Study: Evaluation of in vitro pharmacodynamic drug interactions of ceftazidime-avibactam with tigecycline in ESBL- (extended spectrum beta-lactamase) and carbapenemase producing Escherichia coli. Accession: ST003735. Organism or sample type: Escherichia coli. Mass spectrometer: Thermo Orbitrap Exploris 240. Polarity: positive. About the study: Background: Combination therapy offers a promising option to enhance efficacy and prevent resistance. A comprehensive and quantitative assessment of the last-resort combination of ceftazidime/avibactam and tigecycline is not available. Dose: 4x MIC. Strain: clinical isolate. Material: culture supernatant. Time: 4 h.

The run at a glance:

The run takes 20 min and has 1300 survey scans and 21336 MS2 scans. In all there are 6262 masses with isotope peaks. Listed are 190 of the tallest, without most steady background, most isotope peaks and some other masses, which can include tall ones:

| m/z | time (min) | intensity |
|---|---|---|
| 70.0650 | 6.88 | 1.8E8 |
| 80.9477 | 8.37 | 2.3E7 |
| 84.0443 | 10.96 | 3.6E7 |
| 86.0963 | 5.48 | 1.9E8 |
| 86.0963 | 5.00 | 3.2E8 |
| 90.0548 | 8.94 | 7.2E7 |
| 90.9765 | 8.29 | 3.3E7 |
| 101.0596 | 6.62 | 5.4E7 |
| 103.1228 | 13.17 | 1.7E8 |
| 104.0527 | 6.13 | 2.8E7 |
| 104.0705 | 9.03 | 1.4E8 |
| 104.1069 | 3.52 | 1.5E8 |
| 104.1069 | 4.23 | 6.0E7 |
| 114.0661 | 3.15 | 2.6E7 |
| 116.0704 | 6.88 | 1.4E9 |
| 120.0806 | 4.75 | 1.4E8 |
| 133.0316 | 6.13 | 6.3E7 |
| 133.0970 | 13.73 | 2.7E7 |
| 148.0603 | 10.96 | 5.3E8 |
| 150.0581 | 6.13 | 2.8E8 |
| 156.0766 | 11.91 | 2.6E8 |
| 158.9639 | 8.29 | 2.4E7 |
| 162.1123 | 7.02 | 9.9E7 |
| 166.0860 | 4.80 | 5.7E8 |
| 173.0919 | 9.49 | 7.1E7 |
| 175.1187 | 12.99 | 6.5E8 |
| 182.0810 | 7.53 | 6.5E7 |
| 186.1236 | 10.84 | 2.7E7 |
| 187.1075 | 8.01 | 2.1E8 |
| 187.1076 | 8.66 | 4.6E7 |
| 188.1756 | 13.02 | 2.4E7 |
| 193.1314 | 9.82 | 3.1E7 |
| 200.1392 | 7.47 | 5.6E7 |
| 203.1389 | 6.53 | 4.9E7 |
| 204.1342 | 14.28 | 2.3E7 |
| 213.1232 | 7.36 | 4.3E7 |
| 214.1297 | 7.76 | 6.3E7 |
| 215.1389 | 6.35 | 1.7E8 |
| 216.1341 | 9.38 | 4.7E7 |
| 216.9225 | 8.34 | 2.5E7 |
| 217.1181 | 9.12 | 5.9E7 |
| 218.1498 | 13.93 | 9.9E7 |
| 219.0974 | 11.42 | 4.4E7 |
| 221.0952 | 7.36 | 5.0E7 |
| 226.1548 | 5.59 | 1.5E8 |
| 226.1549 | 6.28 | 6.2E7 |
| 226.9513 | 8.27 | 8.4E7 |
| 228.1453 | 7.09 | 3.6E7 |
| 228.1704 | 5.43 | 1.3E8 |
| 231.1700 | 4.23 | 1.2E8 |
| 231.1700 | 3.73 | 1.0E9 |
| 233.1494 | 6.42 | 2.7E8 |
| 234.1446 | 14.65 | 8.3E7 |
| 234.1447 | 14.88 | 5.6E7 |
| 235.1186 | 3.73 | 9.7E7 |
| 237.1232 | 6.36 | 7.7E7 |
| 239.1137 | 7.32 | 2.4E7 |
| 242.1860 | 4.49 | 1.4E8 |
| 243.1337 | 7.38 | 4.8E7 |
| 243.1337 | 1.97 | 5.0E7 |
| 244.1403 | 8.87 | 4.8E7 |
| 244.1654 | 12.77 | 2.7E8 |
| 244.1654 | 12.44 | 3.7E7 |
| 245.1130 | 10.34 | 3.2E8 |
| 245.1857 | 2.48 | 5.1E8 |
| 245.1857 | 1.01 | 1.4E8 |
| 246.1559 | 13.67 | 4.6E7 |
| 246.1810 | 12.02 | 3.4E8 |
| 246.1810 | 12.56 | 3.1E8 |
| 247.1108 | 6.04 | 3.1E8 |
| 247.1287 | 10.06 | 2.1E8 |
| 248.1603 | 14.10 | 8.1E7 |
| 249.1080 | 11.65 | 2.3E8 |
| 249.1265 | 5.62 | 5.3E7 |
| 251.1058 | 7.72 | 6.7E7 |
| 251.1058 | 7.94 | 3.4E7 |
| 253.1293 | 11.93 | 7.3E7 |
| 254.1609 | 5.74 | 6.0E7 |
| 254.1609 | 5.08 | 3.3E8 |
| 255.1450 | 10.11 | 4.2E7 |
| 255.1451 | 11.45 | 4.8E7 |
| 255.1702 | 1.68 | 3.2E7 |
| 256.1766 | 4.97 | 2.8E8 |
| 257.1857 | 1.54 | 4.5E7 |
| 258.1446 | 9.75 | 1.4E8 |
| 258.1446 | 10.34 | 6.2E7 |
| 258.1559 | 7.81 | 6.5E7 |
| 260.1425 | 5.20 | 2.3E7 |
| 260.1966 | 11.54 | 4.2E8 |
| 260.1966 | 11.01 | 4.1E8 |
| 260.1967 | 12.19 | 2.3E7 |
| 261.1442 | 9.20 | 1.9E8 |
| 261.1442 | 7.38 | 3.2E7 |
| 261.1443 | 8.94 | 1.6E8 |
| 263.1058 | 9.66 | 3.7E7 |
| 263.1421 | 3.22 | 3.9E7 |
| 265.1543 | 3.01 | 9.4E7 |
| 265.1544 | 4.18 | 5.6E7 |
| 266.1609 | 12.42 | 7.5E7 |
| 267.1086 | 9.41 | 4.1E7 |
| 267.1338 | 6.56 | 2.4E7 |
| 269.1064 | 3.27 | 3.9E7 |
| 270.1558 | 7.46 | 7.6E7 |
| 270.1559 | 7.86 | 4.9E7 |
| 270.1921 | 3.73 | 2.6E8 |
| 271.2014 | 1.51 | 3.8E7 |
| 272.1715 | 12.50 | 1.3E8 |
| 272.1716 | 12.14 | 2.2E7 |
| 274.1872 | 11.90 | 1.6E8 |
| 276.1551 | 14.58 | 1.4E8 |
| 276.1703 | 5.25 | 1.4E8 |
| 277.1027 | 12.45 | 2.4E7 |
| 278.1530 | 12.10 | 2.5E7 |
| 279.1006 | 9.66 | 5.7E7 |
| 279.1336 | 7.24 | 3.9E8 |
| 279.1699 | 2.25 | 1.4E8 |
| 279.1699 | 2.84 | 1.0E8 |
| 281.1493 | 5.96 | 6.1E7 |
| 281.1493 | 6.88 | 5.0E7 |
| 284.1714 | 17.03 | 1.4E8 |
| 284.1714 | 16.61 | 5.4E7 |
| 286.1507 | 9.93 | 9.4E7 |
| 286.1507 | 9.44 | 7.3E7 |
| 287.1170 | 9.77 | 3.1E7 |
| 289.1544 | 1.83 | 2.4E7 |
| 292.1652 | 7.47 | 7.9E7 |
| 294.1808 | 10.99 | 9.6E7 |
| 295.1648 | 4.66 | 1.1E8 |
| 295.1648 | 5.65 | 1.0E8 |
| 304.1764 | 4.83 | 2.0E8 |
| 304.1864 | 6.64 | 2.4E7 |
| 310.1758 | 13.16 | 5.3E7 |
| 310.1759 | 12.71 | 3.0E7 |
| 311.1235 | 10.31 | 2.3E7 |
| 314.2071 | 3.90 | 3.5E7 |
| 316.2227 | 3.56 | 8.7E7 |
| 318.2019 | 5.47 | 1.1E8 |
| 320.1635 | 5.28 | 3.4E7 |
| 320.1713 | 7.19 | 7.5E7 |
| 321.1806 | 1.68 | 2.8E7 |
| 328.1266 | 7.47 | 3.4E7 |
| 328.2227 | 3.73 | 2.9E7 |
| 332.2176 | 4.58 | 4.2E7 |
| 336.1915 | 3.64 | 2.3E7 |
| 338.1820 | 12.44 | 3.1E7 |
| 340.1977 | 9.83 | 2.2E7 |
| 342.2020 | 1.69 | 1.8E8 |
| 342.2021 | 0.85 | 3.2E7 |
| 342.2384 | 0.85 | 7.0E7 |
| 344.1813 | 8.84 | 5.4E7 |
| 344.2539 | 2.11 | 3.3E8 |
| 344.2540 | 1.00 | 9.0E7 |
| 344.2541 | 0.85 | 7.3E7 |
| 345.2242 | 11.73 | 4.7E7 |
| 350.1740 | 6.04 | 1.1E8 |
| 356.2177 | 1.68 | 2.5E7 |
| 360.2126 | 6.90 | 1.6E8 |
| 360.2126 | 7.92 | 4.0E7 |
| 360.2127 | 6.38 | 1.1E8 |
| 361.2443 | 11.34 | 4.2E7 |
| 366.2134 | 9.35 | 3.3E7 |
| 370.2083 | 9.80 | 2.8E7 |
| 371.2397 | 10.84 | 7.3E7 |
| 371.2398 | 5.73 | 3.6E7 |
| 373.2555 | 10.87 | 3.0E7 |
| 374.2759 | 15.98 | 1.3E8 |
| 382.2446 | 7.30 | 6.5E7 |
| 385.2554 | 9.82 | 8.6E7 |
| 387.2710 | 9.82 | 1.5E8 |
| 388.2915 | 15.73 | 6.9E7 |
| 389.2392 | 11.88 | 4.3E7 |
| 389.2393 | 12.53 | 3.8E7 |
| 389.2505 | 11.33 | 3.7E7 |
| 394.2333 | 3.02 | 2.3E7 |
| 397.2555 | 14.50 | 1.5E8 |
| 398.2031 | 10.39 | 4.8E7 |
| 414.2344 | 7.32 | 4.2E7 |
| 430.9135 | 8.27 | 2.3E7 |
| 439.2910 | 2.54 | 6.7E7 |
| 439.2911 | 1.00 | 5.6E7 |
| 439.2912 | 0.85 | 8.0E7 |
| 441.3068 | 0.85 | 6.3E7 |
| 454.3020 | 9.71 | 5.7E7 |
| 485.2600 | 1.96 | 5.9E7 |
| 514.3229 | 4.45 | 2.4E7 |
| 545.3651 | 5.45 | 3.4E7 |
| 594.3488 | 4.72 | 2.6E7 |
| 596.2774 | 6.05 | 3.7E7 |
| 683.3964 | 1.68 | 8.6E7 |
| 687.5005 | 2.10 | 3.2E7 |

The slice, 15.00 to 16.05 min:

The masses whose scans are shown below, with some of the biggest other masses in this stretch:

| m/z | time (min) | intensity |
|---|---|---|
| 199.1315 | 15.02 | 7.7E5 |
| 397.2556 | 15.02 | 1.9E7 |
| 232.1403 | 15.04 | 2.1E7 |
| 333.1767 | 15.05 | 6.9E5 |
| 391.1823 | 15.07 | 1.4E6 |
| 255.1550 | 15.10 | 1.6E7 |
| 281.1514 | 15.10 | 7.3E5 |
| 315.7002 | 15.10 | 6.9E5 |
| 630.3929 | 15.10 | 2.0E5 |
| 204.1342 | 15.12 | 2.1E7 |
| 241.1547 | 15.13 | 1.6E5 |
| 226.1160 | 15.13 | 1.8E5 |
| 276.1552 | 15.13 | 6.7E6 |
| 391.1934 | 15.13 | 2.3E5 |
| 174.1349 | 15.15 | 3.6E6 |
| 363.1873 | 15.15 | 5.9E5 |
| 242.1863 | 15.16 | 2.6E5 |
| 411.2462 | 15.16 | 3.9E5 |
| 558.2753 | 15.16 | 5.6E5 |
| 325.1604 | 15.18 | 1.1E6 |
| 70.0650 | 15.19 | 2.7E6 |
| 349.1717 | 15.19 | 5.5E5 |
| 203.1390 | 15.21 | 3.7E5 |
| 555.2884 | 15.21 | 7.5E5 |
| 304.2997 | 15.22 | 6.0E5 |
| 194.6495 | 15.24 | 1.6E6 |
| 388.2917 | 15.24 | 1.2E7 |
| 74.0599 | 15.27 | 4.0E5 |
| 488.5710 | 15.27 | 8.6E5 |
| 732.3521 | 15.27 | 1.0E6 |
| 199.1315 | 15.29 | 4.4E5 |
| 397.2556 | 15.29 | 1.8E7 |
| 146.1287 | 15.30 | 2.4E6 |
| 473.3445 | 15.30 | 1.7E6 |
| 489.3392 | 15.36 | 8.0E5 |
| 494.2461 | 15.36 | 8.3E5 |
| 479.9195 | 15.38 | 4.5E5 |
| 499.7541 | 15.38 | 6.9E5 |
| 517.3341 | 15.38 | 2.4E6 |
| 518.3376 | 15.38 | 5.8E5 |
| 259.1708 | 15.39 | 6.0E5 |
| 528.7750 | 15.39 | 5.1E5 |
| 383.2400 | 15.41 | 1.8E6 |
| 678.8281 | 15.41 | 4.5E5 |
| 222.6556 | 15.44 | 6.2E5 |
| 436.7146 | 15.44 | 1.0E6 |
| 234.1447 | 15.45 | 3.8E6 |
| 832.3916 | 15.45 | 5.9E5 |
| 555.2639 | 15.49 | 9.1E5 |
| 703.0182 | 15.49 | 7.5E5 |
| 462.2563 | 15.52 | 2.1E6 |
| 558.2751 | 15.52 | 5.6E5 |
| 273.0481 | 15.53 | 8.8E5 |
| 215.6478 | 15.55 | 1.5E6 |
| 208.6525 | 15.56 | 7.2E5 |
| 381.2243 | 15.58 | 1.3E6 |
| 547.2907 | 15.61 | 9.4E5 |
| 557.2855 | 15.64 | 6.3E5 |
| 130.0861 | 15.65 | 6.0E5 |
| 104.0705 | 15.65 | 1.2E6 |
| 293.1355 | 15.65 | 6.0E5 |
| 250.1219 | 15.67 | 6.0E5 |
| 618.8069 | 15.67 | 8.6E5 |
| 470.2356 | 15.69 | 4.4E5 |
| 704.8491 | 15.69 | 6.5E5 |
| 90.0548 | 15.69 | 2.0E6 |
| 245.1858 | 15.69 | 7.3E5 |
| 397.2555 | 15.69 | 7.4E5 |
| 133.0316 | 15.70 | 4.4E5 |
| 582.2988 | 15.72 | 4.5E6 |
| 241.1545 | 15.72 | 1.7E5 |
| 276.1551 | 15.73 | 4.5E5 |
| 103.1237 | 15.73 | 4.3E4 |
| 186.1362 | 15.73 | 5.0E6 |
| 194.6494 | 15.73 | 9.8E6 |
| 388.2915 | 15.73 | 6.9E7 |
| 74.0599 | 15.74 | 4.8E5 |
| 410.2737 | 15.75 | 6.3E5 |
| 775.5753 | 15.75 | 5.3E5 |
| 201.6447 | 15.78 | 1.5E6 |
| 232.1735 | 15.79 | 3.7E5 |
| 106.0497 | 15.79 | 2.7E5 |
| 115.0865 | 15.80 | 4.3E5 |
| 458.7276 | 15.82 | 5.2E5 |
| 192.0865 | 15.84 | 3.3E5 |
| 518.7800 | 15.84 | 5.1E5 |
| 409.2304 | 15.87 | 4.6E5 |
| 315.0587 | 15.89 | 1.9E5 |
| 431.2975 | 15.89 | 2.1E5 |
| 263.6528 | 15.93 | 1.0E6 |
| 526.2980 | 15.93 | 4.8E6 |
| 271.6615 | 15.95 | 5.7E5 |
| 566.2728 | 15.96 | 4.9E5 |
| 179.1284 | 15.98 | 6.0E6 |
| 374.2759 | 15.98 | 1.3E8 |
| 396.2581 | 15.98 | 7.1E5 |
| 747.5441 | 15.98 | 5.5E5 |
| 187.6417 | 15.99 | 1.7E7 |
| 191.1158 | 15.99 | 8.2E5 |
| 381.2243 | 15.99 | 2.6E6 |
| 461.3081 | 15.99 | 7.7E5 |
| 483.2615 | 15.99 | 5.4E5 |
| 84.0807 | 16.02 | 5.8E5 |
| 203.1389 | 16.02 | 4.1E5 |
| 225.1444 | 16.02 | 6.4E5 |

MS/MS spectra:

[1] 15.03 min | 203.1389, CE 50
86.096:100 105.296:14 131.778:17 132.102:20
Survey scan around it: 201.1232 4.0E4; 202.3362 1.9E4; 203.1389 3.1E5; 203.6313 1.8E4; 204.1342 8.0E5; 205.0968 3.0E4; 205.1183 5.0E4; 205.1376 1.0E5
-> C9H19N2O3+; most likely C9H18N2O3 as [M+H]+. No structure assigned.
Peaks:
  m/z 132.102 C6H14NO2+ loss of C3H5NO
  m/z 86.096 C5H12N+
Ranked candidates for C9H18N2O3 [M+H]+:
  Ala-Leu, CC(C)CC(NC(=O)C(C)N)C(=O)O, p=0.39
  Ala-Ile, CCC(C)C(NC(=O)C(C)N)C(=O)O, p=0.10
  something else, p=0.51

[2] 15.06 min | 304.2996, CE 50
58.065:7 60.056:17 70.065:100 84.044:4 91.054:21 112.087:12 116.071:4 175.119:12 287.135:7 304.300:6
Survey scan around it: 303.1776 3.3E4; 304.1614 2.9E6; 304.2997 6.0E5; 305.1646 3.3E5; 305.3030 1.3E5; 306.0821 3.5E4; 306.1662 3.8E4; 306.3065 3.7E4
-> [M]+ of C21H38N; a weak lead is Benzododecinium, CCCCCCCCCCCC[N+](C)(C)Cc1ccccc1 or something close to it. The spectrum may be mixed.
Peaks:
  m/z 304.300 precursor
  m/z 91.054 C7H7+
  m/z 70.065 C4H8N+
  m/z 58.065 C3H8N+

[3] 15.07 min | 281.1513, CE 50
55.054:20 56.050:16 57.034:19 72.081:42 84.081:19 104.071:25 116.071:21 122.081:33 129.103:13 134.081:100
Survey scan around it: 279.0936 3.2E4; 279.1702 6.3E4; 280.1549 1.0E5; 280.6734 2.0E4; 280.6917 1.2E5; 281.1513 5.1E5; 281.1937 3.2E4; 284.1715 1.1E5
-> Small ions: 134.081 C5H12NO3+, 122.081 C4H12NO3+, 104.071 C4H10NO2+, 84.081 C5H10N+, 72.081 C4H10N+, 57.034 C3H5O+, 56.050 C3H6N+, 55.054 C4H7+. Often a marker: 84.081 (lysine or pipecolate immonium); isomers are possible.

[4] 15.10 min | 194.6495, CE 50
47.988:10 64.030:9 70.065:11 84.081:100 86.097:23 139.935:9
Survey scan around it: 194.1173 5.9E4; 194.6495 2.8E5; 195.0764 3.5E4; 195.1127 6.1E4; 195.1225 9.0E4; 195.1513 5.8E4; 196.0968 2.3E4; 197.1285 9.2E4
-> No confident match or formula.

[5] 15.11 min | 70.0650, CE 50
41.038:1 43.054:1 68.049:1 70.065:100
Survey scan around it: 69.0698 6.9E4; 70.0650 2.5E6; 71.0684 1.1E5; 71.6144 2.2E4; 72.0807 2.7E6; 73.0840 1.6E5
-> Ion formula C4H8N+; adduct and structure open.
Peaks:
  m/z 70.065 precursor
  m/z 43.054 C3H7+ loss of HCN
  m/z 41.038 C3H5+ loss of CH3N

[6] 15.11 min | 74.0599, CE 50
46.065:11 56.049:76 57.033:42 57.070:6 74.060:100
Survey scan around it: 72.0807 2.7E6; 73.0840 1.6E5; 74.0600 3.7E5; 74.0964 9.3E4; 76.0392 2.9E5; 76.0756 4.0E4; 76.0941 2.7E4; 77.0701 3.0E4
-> C3H8NO+; most likely C3H7NO as [M+H]+. No structure assigned.
Peaks:
  m/z 74.060 precursor
  m/z 57.033 C3H5O+ loss of NH3
  m/z 56.049 C3H6N+ loss of H2O
  m/z 46.065 C2H8N+ loss of CO
Ranked candidates for C3H7NO [M+H]+:
  Aminoacetone, CC(=O)CN, p=0.39
  Propanamide, CCC(N)=O, p=0.09
  2-aminoprop-2-en-1-ol, C=C(N)CO, p=0.03
  something else, p=0.49

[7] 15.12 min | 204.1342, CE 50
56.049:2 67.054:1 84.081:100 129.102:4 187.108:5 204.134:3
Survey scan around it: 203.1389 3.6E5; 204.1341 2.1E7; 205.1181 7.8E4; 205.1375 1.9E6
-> [M+H]+ of C8H17N3O3; a weak lead is lysylglycine, NCCCCC(N)C(=O)NCC(=O)O or something close to it.
Peaks:
  m/z 204.134 precursor
  m/z 187.108 C8H15N2O3+ loss of NH3
  m/z 84.081 C5H10N+

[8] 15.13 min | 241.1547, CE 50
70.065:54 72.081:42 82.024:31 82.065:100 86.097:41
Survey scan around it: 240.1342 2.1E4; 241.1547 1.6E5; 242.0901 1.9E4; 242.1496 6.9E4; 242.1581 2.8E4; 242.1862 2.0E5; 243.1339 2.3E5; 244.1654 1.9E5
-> C12H21N2O3+; most likely C12H20N2O3 as [M+H]+. No structure assigned. Class: Carboxylic acids and derivatives.
Peaks:
  m/z 86.097 C5H12N+
  m/z 82.065 C5H8N+
  m/z 72.081 C4H10N+
  m/z 70.065 C4H8N+

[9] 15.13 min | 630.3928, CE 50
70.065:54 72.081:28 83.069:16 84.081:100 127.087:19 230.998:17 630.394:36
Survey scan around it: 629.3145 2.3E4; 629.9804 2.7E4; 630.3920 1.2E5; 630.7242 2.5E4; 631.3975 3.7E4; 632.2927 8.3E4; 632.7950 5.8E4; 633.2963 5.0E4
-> Small ions: 127.087 C6H11N2O+, 84.081 C5H10N+, 72.081 C4H10N+, 70.065 C4H8N+. Often a marker: 84.081 (lysine or pipecolate immonium), 70.065 (proline immonium); isomers are possible.

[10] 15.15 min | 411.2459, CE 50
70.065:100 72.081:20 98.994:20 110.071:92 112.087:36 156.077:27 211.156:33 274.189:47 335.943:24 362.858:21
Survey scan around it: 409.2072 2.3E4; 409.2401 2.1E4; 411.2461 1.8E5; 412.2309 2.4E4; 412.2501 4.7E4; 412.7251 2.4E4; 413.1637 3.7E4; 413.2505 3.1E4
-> [M+H]+ of C17H30N8O4; a weak lead is CC(C)C(NC(=O)C(N)CCCN=C(N)N)C(=O)NC(Cc1cnc[nH]1)C(=O)O or something close to it. Class: Polypeptides.
Peaks:
  m/z 211.156 C10H19N4O+
  m/z 156.077 C6H10N3O2+
  m/z 112.087 C5H10N3+
  m/z 110.071 C5H8N3+
  m/z 72.081 C4H10N+
  m/z 70.065 C4H8N+

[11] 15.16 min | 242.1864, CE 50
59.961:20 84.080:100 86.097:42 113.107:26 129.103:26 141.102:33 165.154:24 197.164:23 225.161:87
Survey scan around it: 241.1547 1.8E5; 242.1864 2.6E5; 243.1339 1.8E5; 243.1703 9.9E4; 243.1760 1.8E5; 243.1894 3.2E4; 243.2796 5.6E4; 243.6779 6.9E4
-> C12H24N3O2+; most likely C12H23N3O2 as [M+H]+. No structure assigned.
Peaks:
  m/z 197.164 C11H21N2O+ loss of CH3NO
  m/z 141.102 C7H13N2O+
  m/z 129.103 C6H13N2O+
  m/z 113.107 C6H13N2+
  m/z 86.097 C5H12N+
  m/z 84.080 C5H10N+
Ranked candidates for C12H23N3O2 [M+H]+:
  3-(4-aminobutyl)-6-(2-methylpropyl)piperazine-2,5-dione, CC(C)CC1NC(=O)C(CCCCN)NC1=O, p=0.23
  3-(4-aminobutyl)-6-[(2S)-butan-2-yl]piperazine-2,5-dione, CCC(C)C1NC(=O)C(CCCCN)NC1=O (in silico), p=0.04
  something else, p=0.73

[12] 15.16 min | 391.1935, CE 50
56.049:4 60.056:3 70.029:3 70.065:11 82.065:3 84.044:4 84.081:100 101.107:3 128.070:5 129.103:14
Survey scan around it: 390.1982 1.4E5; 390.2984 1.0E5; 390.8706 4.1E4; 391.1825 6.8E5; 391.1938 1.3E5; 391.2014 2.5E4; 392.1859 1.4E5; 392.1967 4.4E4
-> Best ion formula, uncertain: C14H27N6O7+. The spectrum may be mixed.
Peaks:
  m/z 129.103 C6H13N2O+
  m/z 128.070 C6H10NO2+
  m/z 84.081 C5H10N+
  m/z 84.044 C4H6NO+
  m/z 70.065 C4H8N+
  m/z 56.049 C3H6N+

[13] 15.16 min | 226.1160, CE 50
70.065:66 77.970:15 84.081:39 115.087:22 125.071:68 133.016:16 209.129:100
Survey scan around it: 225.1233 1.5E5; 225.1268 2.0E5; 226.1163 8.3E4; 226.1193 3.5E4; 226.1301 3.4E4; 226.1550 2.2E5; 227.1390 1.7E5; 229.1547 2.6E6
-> Appears at about the same time as scan 7, and the two masses fit one molecule, C8H17N3O3, as [M+H]+ there and [M+Na]+ here. That would make the ion C8H17N3NaO3+.
Peaks:
  m/z 125.071 C6H9N2O+
  m/z 115.087 C5H11N2O+
  m/z 84.081 C5H10N+
  m/z 70.065 C4H8N+

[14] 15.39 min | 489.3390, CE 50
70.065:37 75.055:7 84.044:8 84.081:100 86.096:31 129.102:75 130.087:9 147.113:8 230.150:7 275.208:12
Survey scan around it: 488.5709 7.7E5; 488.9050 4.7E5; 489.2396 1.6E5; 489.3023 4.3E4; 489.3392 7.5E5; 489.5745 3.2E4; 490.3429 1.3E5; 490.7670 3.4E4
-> C22H45N6O6+; most likely C22H44N6O6 as [M+H]+. No structure assigned.
Peaks:
  m/z 275.208 C12H27N4O3+
  m/z 230.150 C10H20N3O3+
  m/z 147.113 C6H15N2O2+
  m/z 130.087 C6H12NO2+
  m/z 129.102 C6H13N2O+
  m/z 86.096 C5H12N+
  m/z 84.081 C5H10N+
  m/z 84.044 C4H6NO+
  m/z 75.055 C2H7N2O+
  m/z 70.065 C4H8N+

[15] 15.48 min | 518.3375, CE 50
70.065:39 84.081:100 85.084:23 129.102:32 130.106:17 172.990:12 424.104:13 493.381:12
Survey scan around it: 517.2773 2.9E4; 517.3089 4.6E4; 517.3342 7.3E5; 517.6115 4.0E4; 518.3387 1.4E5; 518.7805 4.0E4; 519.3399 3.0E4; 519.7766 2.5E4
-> C23H45N6O7+; most likely C23H44N6O7 as [M+H]+. No structure assigned. Class: Polypeptides. What was isolated is the M+1 isotope of that ion.

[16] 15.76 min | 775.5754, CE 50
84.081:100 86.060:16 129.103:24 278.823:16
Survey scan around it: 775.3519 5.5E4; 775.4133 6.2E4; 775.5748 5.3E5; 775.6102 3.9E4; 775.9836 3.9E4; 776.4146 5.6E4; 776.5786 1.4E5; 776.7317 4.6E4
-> C36H75N10O8+; most likely C18H37N5O4 as [2M+H]+. No structure assigned. Another ion of the same compound would help confirm this.
Peaks:
  m/z 129.103 C6H13N2O+
  m/z 86.060 C4H8NO+
  m/z 84.081 C5H10N+

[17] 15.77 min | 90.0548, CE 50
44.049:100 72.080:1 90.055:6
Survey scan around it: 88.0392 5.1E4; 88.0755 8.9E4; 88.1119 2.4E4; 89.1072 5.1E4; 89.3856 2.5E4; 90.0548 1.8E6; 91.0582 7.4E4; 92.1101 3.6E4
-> [M+H]+ of C3H7NO2; best candidate, uncertain: Alanine, CC(N)C(=O)O.
Peaks:
  m/z 90.055 precursor
  m/z 44.049 C2H6N+ loss of CH2O2
Ranked candidates for C3H7NO2 [M+H]+:
  Alanine, CC(N)C(=O)O, p=0.51
  Sarcosine, CNCC(=O)O, p=0.13
  something else, p=0.36

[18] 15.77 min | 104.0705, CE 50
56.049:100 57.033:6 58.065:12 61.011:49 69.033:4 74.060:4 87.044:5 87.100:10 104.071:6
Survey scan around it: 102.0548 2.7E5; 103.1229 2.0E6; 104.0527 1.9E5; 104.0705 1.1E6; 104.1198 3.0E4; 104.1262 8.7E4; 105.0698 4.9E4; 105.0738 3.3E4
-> C4H10NO2+; most likely C4H9NO2 as [M+H]+. No structure assigned.
Peaks:
  m/z 104.071 precursor
  m/z 87.044 C4H7O2+ loss of NH3
  m/z 74.060 C3H8NO+ loss of CH2O
  m/z 69.033 C4H5O+ loss of H2O + NH3
  m/z 58.065 C3H8N+ loss of CH2O2
  m/z 57.033 C3H5O+ loss of CH5NO
  m/z 56.049 C3H6N+ loss of CH4O2
Ranked candidates for C4H9NO2 [M+H]+:
  (3-aminooxetan-3-yl)methanol, NC1(CO)COC1, p=0.11
  something else, p=0.89

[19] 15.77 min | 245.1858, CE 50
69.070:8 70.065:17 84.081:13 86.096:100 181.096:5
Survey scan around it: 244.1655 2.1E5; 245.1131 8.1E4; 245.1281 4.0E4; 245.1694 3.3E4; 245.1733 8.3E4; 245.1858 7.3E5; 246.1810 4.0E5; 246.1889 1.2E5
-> [M+H]+ of C12H24N2O3; a weak lead is H-Leu-Ile-OH, CCC(C)C(NC(=O)C(N)CC(C)C)C(=O)O or something close to it. Class: Carboxylic acids and derivatives.
Peaks:
  m/z 86.096 C5H12N+
  m/z 84.081 C5H10N+
  m/z 70.065 C4H8N+
  m/z 69.070 C5H9+

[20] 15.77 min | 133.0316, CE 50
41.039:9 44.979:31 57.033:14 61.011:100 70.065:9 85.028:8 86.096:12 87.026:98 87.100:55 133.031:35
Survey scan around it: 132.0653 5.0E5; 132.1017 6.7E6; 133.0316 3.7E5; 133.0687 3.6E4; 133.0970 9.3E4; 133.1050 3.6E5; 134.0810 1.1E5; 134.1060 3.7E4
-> Mass differences fit CH2O2 to 87.026. Small ions: 85.028 C4H5O2+, 57.033 C3H5O+, 41.039 C3H5+. The spectrum may be mixed.

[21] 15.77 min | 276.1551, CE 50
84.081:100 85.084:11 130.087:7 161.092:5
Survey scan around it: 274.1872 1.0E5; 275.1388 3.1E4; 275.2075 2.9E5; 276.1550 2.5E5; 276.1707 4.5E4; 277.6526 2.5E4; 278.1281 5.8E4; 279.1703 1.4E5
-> [M+H]+ of C11H21N3O5; a weak lead is lysylglutamic acid, NCCCCC(N)C(=O)NC(CCC(=O)O)C(=O)O or something close to it.
Peaks:
  m/z 161.092 C6H13N2O3+
  m/z 130.087 C6H12NO2+
  m/z 84.081 C5H10N+

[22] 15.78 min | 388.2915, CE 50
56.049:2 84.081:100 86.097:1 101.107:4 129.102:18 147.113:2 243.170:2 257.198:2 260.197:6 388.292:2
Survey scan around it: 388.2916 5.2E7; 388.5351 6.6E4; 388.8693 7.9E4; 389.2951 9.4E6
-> Elutes with scan 16, and together they fit one molecule, C18H37N5O4, as [2M+H]+ there and [M+H]+ here. That would make the ion C18H38N5O4+.
Peaks:
  m/z 388.292 precursor
  m/z 260.197 C12H26N3O3+
  m/z 129.102 C6H13N2O+
  m/z 84.081 C5H10N+
Ranked candidates for C18H37N5O4 [M+H]+:
  lysylleucyllysine, CC(C)CC(NC(=O)C(N)CCCCN)C(=O)NC(CCCCN)C(=O)O, p=0.13
  leucyllysyllysine, CC(C)CC(N)C(=O)NC(CCCCN)C(=O)NC(CCCCN)C(=O)O, p=0.04
  lysylisoleucyllysine, CCC(C)C(NC(=O)C(N)CCCCN)C(=O)NC(CCCCN)C(=O)O, p=0.04
  something else, p=0.79

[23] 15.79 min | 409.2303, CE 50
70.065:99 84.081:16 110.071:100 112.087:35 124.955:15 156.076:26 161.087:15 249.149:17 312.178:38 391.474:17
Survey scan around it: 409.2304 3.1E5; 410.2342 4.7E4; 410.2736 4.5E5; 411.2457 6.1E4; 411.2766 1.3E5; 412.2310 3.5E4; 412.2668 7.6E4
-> C17H29N8O4+; most likely C17H28N8O4 as [M+H]+. No structure assigned.
Peaks:
  m/z 312.178 C12H22N7O3+ loss of C5H7NO
  m/z 156.076 C6H10N3O2+
  m/z 112.087 C5H10N3+
  m/z 110.071 C5H8N3+
  m/z 84.081 C5H10N+
  m/z 70.065 C4H8N+
Ranked candidates for C17H28N8O4 [M+H]+:
  NC(N)=NCCCC(NC(=O)C(Cc1cnc[nH]1)NC(=O)C1CCCN1)C(=O)O, p=0.16
  NC(N)=NCCCC(N)C(=O)NC(Cc1cnc[nH]1)C(=O)N1CCCC1C(=O)O, p=0.08
  something else, p=0.76

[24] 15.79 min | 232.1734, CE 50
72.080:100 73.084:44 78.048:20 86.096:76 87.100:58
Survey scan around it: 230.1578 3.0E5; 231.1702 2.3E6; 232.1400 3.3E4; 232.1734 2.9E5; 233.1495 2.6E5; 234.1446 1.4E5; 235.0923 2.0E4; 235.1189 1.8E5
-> [M+H]+ of C11H22N2O3; a weak lead is ValylIsoleucine, CCC(C)C(NC(=O)C(N)C(C)C)C(=O)O or something close to it. What was isolated is the M+1 isotope of that ion.

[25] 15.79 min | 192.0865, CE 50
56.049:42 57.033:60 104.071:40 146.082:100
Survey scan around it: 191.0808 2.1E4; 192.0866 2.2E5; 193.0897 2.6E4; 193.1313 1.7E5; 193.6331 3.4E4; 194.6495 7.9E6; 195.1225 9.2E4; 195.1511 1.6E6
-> C7H14NO5+; most likely C7H13NO5 as [M+H]+. No structure assigned.
Peaks:
  m/z 146.082 C6H12NO3+ loss of CH2O2
  m/z 104.071 C4H10NO2+ loss of C3H4O3
  m/z 57.033 C3H5O+
  m/z 56.049 C3H6N+
Ranked candidates for C7H13NO5 [M+H]+:
  CC(NC(C(=O)O)C(C)O)C(=O)O, p=0.10
  N-lactoylthreonine, CC(O)C(=O)NC(C(=O)O)C(C)O, p=0.09
  2-amino-4-(2-hydroxypropanoyloxy)butanoic acid, CC(O)C(=O)OCCC(N)C(=O)O, p=0.07
  2-amino-3-(2-hydroxypropanoyloxy)butanoic acid, CC(O)C(=O)OC(C)C(N)C(=O)O, p=0.04
  something else, p=0.70

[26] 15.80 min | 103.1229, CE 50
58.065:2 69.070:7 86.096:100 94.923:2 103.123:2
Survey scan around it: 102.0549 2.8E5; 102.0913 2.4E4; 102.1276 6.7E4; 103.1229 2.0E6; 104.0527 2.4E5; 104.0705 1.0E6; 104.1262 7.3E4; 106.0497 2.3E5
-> [M+H]+ of C5H14N2, probably Cadaverine, NCCCCCN.
Peaks:
  m/z 103.123 precursor
  m/z 86.096 C5H12N+ loss of NH3
Ranked candidates for C5H14N2 [M+H]+:
  Cadaverine, NCCCCCN, p=0.75
  something else, p=0.25

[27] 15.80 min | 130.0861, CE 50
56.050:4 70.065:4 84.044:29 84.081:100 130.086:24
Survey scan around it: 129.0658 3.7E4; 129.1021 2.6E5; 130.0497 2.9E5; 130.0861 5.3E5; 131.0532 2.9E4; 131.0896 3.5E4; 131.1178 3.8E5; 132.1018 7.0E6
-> [M+H]+ of C6H11NO2; best candidate, uncertain: Pipecolic acid, O=C(O)C1CCCCN1.
Peaks:
  m/z 130.086 precursor
  m/z 84.081 C5H10N+ loss of CH2O2
  m/z 84.044 C4H6NO+ loss of C2H6O
  m/z 70.065 C4H8N+ loss of C2H4O2
Ranked candidates for C6H11NO2 [M+H]+:
  Pipecolic acid, O=C(O)C1CCCCN1, p=0.70
  something else, p=0.30

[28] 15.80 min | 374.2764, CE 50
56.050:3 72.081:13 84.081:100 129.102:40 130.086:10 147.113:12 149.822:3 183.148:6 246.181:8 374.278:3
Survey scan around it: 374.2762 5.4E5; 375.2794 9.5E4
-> [M+H]+ of C17H35N5O4; a weak lead is lysylvalyllysine, CC(C)C(NC(=O)C(N)CCCCN)C(=O)NC(CCCCN)C(=O)O or something close to it.
Peaks:
  m/z 374.278 precursor
  m/z 246.181 C11H24N3O3+
  m/z 147.113 C6H15N2O2+
  m/z 130.086 C6H12NO2+
  m/z 129.102 C6H13N2O+
  m/z 84.081 C5H10N+
  m/z 72.081 C4H10N+

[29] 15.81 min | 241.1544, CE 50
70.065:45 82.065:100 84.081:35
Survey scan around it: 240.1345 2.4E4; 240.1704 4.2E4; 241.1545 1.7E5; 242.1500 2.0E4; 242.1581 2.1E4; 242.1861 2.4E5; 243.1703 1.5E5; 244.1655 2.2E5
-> C12H21N2O3+; most likely C12H20N2O3 as [M+H]+. No structure assigned.
Peaks:
  m/z 84.081 C5H10N+
  m/z 82.065 C5H8N+
  m/z 70.065 C4H8N+

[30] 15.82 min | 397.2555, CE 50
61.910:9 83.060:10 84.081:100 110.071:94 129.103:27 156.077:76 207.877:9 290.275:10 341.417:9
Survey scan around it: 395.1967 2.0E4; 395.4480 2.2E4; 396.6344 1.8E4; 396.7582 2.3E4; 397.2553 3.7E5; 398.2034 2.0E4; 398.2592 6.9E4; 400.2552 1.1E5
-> [M+H]+ of C18H32N6O4; a weak lead is CC(C)CC(NC(=O)C(N)CCCCN)C(=O)NC(Cc1cnc[nH]1)C(=O)O or something close to it.
Peaks:
  m/z 156.077 C6H10N3O2+
  m/z 129.103 C6H13N2O+
  m/z 110.071 C5H8N3+
  m/z 84.081 C5H10N+
  m/z 83.060 C4H7N2+
Ranked candidates for C18H32N6O4 [M+H]+:
  CC(C)CC(NC(=O)C(N)CCCCN)C(=O)NC(Cc1cnc[nH]1)C(=O)O, p=0.08
  CCC(C)C(NC(=O)C(N)CCCCN)C(=O)NC(Cc1cnc[nH]1)C(=O)O, p=0.08
  something else, p=0.84

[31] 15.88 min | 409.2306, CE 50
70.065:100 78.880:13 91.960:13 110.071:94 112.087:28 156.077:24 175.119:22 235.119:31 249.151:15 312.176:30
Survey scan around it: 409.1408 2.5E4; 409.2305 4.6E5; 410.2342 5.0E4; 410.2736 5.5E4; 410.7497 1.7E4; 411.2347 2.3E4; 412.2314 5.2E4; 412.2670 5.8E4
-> C17H29N8O4+; most likely C17H28N8O4 as [M+H]+. No structure assigned.
Peaks:
  m/z 235.119 C11H15N4O2+
  m/z 175.119 C6H15N4O2+
  m/z 156.077 C6H10N3O2+
  m/z 112.087 C5H10N3+
  m/z 110.071 C5H8N3+
  m/z 70.065 C4H8N+
Ranked candidates for C17H28N8O4 [M+H]+:
  NC(N)=NCCCC(NC(=O)C(Cc1cnc[nH]1)NC(=O)C1CCCN1)C(=O)O, p=0.16
  NC(N)=NCCCC(N)C(=O)NC(Cc1cnc[nH]1)C(=O)N1CCCC1C(=O)O, p=0.08
  something else, p=0.76

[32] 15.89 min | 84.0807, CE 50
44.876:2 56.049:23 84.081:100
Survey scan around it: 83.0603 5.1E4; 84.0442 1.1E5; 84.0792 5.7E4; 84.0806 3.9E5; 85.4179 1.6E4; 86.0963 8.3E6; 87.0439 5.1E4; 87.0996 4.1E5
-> C5H10N+; most likely C5H9N as [M+H]+. No structure assigned. A better scan would help confirm this.
Peaks:
  m/z 84.081 precursor
  m/z 56.049 C3H6N+ loss of C2H4
Ranked candidates for C5H9N [M+H]+:
  2-Methylbutyronitrile, CCC(C)C#N, p=0.29
  something else, p=0.71

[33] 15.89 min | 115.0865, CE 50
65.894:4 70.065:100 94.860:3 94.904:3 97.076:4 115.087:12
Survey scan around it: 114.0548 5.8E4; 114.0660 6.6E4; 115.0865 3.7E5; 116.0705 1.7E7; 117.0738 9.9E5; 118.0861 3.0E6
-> Ion formula C5H11N2O+; adduct and structure open.
Peaks:
  m/z 115.087 precursor
  m/z 70.065 C4H8N+ loss of CH3NO

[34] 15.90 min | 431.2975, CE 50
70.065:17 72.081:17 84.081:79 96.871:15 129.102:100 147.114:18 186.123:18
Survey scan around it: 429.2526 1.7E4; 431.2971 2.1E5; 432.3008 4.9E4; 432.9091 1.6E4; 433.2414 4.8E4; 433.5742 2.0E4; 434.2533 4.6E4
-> C19H39N6O5+; most likely C19H38N6O5 as [M+H]+. No structure assigned. Class: Polypeptides.
Peaks:
  m/z 186.123 C8H16N3O2+
  m/z 147.114 C6H15N2O2+
  m/z 129.102 C6H13N2O+
  m/z 84.081 C5H10N+
  m/z 72.081 C4H10N+
  m/z 70.065 C4H8N+

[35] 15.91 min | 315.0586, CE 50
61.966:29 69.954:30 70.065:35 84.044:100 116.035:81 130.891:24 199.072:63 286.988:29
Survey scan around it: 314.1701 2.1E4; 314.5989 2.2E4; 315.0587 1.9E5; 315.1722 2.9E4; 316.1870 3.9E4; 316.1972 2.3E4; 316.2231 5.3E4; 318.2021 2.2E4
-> C8H16N2O9P+; most likely C8H15N2O9P as [M+H]+. No structure assigned. A better scan would help confirm this.
Peaks:
  m/z 116.035 C4H6NO3+
  m/z 84.044 C4H6NO+
  m/z 70.065 C4H8N+
Ranked candidates for C8H15N2O9P [M+H]+:
  NC(CCC(=O)O)C(=O)NC(COP(=O)(O)O)C(=O)O (in silico), p=0.11
  CC(OP(=O)(O)O)C(N)C(=O)NC(CC(=O)O)C(=O)O (in silico), p=0.04
  something else, p=0.85

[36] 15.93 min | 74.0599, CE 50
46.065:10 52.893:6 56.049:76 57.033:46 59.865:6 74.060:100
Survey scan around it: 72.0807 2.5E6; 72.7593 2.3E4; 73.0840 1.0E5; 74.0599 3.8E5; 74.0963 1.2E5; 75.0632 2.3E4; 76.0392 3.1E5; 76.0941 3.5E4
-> C3H8NO+; most likely C3H7NO as [M+H]+. No structure assigned.
Peaks:
  m/z 74.060 precursor
  m/z 57.033 C3H5O+ loss of NH3
  m/z 56.049 C3H6N+ loss of H2O
  m/z 46.065 C2H8N+ loss of CO
Ranked candidates for C3H7NO [M+H]+:
  Aminoacetone, CC(=O)CN, p=0.39
  Propanamide, CCC(N)=O, p=0.09
  2-aminoprop-2-en-1-ol, C=C(N)CO, p=0.03
  something else, p=0.49

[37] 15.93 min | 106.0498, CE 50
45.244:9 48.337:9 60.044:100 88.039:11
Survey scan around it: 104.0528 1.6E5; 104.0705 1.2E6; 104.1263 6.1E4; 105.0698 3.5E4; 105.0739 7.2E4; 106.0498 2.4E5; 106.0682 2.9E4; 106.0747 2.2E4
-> C3H8NO3+; most likely C3H7NO3 as [M+H]+. No structure assigned.
Peaks:
  m/z 88.039 C3H6NO2+ loss of H2O
  m/z 60.044 C2H6NO+ loss of CH2O2
Ranked candidates for C3H7NO3 [M+H]+:
  SERINE, NC(CO)C(=O)O, p=0.46
  something else, p=0.54

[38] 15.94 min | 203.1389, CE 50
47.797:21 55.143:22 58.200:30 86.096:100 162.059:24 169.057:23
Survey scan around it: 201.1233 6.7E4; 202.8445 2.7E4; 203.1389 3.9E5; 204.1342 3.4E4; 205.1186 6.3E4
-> C9H19N2O3+; most likely C9H18N2O3 as [M+H]+. No structure assigned. Some main peaks are unassigned, so the spectrum may be mixed.

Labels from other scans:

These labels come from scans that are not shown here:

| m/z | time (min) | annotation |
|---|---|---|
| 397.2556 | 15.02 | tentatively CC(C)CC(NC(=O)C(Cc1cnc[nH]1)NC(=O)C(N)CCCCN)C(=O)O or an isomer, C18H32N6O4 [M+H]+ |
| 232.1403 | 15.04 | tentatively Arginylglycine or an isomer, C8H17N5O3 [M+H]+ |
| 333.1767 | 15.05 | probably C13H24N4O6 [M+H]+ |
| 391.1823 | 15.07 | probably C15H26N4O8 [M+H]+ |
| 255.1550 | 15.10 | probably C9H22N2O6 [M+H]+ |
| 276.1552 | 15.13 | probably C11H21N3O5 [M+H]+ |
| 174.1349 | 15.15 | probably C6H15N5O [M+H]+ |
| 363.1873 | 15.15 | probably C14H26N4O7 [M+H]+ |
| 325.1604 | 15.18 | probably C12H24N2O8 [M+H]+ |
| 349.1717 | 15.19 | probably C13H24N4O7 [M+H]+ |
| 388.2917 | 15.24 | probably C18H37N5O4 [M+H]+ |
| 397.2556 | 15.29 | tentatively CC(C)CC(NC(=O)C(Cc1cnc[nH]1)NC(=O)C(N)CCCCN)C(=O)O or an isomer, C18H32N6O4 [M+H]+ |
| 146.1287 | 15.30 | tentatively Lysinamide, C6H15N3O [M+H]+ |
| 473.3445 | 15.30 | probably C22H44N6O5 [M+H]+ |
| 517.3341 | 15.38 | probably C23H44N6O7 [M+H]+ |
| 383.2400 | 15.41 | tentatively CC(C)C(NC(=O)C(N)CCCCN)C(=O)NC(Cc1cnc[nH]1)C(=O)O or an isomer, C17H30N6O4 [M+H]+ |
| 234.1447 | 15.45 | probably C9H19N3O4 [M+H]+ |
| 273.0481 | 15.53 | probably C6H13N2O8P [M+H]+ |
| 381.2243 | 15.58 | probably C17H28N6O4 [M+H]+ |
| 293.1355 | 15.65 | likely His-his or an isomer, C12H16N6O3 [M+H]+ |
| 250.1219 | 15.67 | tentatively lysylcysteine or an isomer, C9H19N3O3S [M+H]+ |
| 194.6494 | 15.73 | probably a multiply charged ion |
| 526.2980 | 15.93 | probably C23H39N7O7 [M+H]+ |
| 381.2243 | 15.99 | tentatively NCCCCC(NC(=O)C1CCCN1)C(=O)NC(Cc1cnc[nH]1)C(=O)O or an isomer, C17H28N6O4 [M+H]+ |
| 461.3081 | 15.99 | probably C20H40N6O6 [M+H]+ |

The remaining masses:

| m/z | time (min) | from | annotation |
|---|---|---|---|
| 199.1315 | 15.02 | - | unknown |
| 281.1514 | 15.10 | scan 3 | unknown |
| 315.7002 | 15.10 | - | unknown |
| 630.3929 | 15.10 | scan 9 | unknown |
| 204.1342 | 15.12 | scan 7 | tentatively lysylglycine or an isomer, C8H17N3O3 [M+H]+ |
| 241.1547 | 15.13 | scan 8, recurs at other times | probably C12H20N2O3 [M+H]+ (perhaps background, or a peak's tail) |
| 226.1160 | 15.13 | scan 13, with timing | probably [M+Na]+ of the molecule that gives 204.1342 (tentatively lysylglycine or an isomer) |
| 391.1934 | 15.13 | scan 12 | tentatively C14H27N6O7+ (the spectrum may be mixed) |
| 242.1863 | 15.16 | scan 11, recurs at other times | probably C12H23N3O2 [M+H]+ (perhaps background, or a peak's tail) |
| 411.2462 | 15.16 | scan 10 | tentatively CC(C)C(NC(=O)C(N)CCCN=C(N)N)C(=O)NC(Cc1cnc[nH]1)C(=O)O or an isomer, C17H30N8O4 [M+H]+ |
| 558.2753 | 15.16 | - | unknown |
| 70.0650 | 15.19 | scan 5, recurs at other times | C4H8N+ (perhaps background, or a peak's tail) |
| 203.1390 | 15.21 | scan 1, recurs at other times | probably C9H18N2O3 [M+H]+ (perhaps background, or a peak's tail) |
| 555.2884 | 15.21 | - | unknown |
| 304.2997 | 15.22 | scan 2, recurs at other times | tentatively Benzododecinium or an isomer, C21H38N [M]+ (the spectrum may be mixed), usually a lab contaminant (perhaps background, or a peak's tail) |
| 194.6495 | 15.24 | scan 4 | unknown |
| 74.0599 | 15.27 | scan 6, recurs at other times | probably C3H7NO [M+H]+ (perhaps background, or a peak's tail) |
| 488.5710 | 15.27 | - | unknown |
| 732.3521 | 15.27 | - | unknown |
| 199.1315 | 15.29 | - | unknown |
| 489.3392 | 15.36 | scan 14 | probably C22H44N6O6 [M+H]+ |
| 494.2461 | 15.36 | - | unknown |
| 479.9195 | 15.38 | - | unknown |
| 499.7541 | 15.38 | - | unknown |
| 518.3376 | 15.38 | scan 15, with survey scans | probably an isotope peak of 517.3341 |
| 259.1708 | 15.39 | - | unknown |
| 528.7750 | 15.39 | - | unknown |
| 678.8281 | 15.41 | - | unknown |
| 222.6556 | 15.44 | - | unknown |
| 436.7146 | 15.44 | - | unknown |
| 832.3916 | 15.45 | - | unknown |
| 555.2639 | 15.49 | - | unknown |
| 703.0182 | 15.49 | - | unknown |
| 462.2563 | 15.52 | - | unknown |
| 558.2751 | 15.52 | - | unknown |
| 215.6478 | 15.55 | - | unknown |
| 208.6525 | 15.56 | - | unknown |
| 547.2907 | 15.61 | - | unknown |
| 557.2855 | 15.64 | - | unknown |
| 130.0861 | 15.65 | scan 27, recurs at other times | tentatively Pipecolic acid, C6H11NO2 [M+H]+ (perhaps background, or a peak's tail) |
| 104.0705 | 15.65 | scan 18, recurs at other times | probably C4H9NO2 [M+H]+ (perhaps background, or a peak's tail) |
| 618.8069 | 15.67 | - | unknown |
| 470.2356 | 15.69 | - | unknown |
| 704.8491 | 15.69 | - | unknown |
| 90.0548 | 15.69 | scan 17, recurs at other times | tentatively Alanine, C3H7NO2 [M+H]+ (perhaps background, or a peak's tail) |
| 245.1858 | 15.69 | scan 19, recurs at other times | tentatively H-Leu-Ile-OH or an isomer, C12H24N2O3 [M+H]+ (perhaps background, or a peak's tail) |
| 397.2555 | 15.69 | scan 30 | tentatively CC(C)CC(NC(=O)C(N)CCCCN)C(=O)NC(Cc1cnc[nH]1)C(=O)O or an isomer, C18H32N6O4 [M+H]+ |
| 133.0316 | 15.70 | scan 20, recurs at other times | unknown (perhaps background, or a peak's tail) |
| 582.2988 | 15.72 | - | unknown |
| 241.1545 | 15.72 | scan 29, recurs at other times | probably C12H20N2O3 [M+H]+ (perhaps background, or a peak's tail) |
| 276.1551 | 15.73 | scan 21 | tentatively lysylglutamic acid or an isomer, C11H21N3O5 [M+H]+ |
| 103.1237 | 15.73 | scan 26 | likely Cadaverine, C5H14N2 [M+H]+ |
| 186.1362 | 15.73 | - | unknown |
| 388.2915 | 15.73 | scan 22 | probably C18H37N5O4 [M+H]+ |
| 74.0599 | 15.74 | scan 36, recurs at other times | probably C3H7NO [M+H]+ (perhaps background, or a peak's tail) |
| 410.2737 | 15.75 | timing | probably [M+Na]+ of the molecule that gives 388.2915 (C18H37N5O4) |
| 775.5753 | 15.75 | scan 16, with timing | probably [2M+H]+ of the molecule that gives 388.2915 (C18H37N5O4) |
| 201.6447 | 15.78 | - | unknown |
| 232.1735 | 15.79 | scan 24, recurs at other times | perhaps an isotope peak of C11H23N2O3+ (perhaps background, or a peak's tail) |
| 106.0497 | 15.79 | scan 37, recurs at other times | probably C3H7NO3 [M+H]+ (perhaps background, or a peak's tail) |
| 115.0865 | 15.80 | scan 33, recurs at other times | C5H11N2O+ (perhaps background, or a peak's tail) |
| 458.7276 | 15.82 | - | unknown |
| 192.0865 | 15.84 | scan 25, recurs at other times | probably C7H13NO5 [M+H]+ (perhaps background, or a peak's tail) |
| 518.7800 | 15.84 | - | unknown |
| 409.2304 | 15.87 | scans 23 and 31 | probably C17H28N8O4 [M+H]+ |
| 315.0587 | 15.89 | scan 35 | probably C8H15N2O9P [M+H]+ |
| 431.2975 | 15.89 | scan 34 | probably C19H38N6O5 [M+H]+ |
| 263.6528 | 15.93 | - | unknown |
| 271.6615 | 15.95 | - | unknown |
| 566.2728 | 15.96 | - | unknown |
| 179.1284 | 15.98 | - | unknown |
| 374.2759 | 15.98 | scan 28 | tentatively lysylvalyllysine or an isomer, C17H35N5O4 [M+H]+ |
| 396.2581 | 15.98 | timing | probably [M+Na]+ of the molecule that gives 374.2759 (tentatively lysylvalyllysine or an isomer) |
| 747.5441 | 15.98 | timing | probably [2M+H]+ of the molecule that gives 374.2759 (tentatively lysylvalyllysine or an isomer) |
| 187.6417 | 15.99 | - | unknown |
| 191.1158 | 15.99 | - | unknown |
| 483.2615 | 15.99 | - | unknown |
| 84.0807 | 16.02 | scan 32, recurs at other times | probably C5H9N [M+H]+ (perhaps background, or a peak's tail) |
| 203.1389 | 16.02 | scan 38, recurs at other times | probably C9H18N2O3 [M+H]+ (the spectrum may be mixed) (perhaps background, or a peak's tail) |
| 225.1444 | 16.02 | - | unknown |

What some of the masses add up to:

- At 15.12 min, 2 masses probably come from one molecule, tentatively lysylglycine or an isomer (C8H17N3O3): 204.1342 [M+H]+ and 226.1160 [M+Na]+.
- At 15.73 min, 3 masses probably come from one molecule, C18H37N5O4: 388.2915 [M+H]+, 410.2737 [M+Na]+ and 775.5753 [2M+H]+.
- At 15.98 min, 3 masses probably come from one molecule, tentatively lysylvalyllysine or an isomer (C17H35N5O4): 374.2759 [M+H]+, 396.2581 [M+Na]+ and 747.5441 [2M+H]+.